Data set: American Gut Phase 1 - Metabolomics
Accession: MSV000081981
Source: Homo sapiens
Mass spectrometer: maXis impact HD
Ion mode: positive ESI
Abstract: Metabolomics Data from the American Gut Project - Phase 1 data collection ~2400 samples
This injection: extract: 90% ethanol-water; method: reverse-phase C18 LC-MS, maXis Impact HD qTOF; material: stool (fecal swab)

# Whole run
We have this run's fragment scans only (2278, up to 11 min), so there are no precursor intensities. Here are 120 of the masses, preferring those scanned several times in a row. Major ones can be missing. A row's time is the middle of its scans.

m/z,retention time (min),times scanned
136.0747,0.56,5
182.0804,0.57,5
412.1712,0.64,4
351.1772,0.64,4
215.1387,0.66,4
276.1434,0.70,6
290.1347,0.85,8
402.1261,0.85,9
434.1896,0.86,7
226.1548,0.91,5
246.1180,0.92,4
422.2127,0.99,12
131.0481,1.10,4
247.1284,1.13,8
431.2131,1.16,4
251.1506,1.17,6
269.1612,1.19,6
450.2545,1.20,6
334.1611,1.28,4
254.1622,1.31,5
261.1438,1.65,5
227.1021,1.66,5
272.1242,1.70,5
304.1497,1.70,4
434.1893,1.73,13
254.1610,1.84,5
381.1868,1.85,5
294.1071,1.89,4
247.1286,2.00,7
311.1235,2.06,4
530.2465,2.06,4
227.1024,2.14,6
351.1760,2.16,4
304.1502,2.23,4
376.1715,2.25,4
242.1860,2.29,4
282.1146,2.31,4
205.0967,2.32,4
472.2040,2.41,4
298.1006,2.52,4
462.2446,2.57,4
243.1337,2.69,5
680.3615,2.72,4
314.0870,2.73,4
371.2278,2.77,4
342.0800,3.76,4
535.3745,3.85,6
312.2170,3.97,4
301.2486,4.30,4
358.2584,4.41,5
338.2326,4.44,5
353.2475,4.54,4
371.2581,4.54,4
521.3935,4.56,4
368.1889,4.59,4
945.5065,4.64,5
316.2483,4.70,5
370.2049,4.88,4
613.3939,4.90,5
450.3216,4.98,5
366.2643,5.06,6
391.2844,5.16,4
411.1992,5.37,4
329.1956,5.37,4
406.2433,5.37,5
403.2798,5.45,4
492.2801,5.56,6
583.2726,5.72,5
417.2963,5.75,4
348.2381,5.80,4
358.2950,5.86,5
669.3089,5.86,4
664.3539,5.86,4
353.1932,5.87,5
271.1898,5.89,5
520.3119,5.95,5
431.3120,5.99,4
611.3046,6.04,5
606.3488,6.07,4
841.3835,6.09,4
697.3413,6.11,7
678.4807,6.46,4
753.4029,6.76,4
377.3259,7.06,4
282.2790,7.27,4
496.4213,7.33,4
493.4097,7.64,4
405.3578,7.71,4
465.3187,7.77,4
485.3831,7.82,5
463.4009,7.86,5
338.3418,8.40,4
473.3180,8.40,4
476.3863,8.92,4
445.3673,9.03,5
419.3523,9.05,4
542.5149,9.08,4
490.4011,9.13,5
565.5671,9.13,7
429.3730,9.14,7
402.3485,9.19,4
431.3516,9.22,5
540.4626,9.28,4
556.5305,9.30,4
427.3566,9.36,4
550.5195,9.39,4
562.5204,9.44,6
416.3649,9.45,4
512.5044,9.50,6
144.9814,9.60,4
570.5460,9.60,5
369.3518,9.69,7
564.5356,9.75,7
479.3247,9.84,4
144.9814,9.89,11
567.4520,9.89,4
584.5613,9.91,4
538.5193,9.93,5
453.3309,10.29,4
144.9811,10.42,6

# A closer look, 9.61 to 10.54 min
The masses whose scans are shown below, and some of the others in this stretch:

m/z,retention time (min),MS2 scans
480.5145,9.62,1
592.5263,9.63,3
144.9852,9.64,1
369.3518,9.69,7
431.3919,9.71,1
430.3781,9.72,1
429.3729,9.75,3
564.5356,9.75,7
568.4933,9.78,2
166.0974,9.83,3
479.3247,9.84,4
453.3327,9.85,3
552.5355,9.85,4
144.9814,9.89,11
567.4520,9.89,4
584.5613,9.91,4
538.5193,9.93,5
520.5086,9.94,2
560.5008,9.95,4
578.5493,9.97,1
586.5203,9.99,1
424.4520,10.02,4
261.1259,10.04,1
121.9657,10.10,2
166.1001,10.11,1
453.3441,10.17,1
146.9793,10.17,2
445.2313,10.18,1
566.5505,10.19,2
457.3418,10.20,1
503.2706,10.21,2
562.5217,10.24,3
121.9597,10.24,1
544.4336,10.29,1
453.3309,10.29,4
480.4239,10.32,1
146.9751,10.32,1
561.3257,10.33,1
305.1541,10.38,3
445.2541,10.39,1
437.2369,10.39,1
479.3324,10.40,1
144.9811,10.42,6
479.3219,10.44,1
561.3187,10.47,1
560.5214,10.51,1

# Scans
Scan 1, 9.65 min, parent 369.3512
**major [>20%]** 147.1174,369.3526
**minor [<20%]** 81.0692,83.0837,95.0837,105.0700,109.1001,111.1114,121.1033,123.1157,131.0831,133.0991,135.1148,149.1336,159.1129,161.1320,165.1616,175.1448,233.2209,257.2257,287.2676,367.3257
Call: Fragments with one fitting formula: 161.1320 C12H17+, 123.1157 C9H15+, 109.1001 C8H13+, 105.0700 C8H9+, 81.0692 C6H9+.

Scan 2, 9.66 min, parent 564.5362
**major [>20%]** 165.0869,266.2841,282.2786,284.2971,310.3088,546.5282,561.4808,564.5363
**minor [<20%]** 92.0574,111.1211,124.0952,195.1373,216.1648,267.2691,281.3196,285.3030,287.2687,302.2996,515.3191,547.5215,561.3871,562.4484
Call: No annotation.

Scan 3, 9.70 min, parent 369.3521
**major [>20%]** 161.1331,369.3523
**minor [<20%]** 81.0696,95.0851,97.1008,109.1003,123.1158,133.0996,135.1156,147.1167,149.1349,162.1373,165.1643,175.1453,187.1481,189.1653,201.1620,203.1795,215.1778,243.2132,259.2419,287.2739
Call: Fragments with one fitting formula: 147.1167 C11H15+, 135.1156 C10H15+, 133.0996 C10H13+, 123.1158 C9H15+, 109.1003 C8H13+, 97.1008 C7H13+, 95.0851 C7H11+, 81.0696 C6H9+.

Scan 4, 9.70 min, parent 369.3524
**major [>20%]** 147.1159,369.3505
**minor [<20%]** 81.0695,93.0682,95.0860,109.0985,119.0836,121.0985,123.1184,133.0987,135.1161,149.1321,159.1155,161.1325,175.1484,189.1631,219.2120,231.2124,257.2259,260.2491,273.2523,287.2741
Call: Ion formula C27H45+; adduct and structure open. May be an in-source fragment.

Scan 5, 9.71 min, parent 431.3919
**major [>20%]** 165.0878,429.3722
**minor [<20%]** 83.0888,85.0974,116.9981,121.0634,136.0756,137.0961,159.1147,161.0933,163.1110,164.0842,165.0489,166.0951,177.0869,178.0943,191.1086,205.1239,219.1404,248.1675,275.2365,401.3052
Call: Fragments with one fitting formula: 163.1110 C11H15O+, 137.0961 C9H13O+.

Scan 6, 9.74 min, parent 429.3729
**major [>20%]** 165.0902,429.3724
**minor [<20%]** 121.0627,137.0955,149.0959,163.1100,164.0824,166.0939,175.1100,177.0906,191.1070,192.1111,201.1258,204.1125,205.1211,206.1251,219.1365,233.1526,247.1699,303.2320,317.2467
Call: Ion C29H49O2+, likely [M+H]+ of C29H48O2; structure open. Class: Prenol lipids.
Annotated peaks:
149.0959 C10H13O+
163.1100 C11H15O+
164.0824 C10H12O2+•
165.0902 C10H13O2+
177.0906 C11H13O2+
205.1211 C13H17O2+
219.1365 C14H19O2+
233.1526 C15H21O2+
429.3724 C29H49O2+ precursor

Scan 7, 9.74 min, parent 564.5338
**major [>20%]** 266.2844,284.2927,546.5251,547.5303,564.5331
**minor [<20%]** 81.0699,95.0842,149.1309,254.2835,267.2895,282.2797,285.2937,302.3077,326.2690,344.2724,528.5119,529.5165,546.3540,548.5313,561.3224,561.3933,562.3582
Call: Ion formula C36H70NO3+; adduct and structure open.

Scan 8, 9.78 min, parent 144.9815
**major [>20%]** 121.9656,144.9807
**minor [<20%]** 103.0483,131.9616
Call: Reads as inorganic or metal-containing ion.

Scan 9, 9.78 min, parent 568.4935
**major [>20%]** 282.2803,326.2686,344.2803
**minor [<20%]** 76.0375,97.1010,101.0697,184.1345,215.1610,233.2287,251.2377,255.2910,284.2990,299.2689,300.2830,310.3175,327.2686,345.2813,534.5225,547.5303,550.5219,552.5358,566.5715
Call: Ion C34H66NO5+, likely [M+H]+ of C34H65NO5; structure open.

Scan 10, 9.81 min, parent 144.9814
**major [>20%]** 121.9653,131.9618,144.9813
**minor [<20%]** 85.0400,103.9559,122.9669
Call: Reads as inorganic or metal-containing ion.

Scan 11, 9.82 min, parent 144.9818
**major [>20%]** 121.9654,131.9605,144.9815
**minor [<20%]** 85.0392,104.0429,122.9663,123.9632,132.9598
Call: Reads as inorganic or metal-containing ion.

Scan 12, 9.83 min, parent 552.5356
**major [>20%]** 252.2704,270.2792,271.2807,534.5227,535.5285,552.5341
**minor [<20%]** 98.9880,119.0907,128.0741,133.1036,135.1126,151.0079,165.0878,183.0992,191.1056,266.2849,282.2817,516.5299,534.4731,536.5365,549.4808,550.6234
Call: Likely the lipid Cer 35:1;O2 (C35H69NO3, [M+H]+).
Annotated peaks:
270.2792 C17H36NO+
534.5227 C35H68NO2+
552.5341 C35H70NO3+ precursor

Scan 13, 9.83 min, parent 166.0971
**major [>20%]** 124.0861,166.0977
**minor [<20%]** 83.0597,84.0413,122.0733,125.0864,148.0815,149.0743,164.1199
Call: Ion C8H12N3O+, likely [M+H]+ of C8H11N3O; structure open. This scan alone may not settle the call.
Annotated peaks:
83.0597 C4H7N2+
124.0861 C6H10N3+
166.0977 C8H12N3O+ precursor

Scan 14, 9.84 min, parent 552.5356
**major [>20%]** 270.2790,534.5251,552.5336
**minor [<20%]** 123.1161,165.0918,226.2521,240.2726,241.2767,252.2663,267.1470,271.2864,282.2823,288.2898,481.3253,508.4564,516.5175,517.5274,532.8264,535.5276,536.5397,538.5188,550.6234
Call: Ion formula C35H70NO3+; adduct and structure open. This scan alone may not settle the call.

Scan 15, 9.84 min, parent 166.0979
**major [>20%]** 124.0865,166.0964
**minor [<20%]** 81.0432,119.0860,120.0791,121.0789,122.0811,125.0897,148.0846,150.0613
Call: Ion C8H12N3O+, likely [M+H]+ of C8H11N3O; structure open. This scan alone may not settle the call.
Annotated peaks:
124.0865 C6H10N3+
166.0964 C8H12N3O+ precursor

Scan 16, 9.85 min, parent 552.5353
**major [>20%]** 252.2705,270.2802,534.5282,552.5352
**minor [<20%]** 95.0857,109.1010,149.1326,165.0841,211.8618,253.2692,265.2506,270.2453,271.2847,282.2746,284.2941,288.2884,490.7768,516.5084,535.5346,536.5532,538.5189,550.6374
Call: Ion formula C35H70NO3+; adduct and structure open.

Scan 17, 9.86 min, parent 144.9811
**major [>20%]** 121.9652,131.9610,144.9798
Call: Reads as inorganic or metal-containing ion.

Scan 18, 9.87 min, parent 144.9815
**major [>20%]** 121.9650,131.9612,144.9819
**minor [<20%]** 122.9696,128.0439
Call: Reads as inorganic or metal-containing ion.

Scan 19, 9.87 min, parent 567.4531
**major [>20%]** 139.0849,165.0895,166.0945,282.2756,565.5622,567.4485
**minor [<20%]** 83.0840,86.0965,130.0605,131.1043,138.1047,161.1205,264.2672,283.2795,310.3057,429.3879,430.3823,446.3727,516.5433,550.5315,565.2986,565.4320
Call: Ion formula probably C36H59N2O3+. This scan alone may not settle the call.

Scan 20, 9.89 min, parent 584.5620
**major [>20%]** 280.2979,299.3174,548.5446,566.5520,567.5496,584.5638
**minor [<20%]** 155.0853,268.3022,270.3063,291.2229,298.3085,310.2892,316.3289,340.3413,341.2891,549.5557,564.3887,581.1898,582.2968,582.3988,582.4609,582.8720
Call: Fragments with one fitting formula: 155.0853 C12H11+.

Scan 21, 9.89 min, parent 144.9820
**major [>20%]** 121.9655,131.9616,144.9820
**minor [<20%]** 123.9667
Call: Reads as inorganic or metal-containing ion.

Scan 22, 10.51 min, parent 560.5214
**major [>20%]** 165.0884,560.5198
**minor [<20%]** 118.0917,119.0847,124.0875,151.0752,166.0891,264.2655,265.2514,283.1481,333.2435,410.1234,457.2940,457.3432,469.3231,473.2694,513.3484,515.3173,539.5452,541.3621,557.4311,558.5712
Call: Fragments with one fitting formula: 151.0752 C9H11O2+, 119.0847 C9H11+.

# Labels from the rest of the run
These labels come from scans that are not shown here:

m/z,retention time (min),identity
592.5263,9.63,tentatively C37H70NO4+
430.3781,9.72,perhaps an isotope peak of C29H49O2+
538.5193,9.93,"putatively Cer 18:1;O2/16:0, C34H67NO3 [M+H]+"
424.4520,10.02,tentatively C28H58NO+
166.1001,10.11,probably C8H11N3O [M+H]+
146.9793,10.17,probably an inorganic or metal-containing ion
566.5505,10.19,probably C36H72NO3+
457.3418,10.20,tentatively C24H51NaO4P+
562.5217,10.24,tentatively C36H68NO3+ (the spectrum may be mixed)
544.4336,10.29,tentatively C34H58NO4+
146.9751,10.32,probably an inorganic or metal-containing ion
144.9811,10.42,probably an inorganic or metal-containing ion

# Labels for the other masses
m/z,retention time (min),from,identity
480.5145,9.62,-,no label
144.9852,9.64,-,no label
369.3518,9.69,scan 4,probably C27H45+
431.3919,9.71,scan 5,no label
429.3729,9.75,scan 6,probably C29H48O2 [M+H]+
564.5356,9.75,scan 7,probably C36H70NO3+
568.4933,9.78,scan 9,probably C34H65NO5 [M+H]+
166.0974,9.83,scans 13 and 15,probably C8H11N3O [M+H]+
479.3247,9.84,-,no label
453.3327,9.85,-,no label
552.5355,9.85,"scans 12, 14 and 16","likely Cer 35:1;O2, C35H69NO3 [M+H]+"
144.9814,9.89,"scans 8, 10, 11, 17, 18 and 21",probably an inorganic or metal-containing ion
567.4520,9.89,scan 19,tentatively C36H59N2O3+
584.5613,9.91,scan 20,no label
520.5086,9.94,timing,probably [M+H-H2O]+ of the molecule that gives 538.5193 (putatively Cer 18:1;O2/16:0)
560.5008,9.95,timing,probably [M+Na]+ of the molecule that gives 538.5193 (putatively Cer 18:1;O2/16:0)
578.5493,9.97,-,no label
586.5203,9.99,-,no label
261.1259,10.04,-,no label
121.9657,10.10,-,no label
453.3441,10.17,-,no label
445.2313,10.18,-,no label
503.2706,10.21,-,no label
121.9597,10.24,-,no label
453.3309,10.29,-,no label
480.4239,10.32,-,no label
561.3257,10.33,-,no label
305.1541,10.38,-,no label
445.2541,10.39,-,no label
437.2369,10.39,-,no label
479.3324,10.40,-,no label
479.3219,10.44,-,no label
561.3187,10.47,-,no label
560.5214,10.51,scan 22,no label

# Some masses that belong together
- At 9.93 min, 3 masses probably come from one molecule, putatively Cer 18:1;O2/16:0 (C34H67NO3): 538.5193 [M+H]+, 560.5008 [M+Na]+ and 520.5086 [M+H-H2O]+.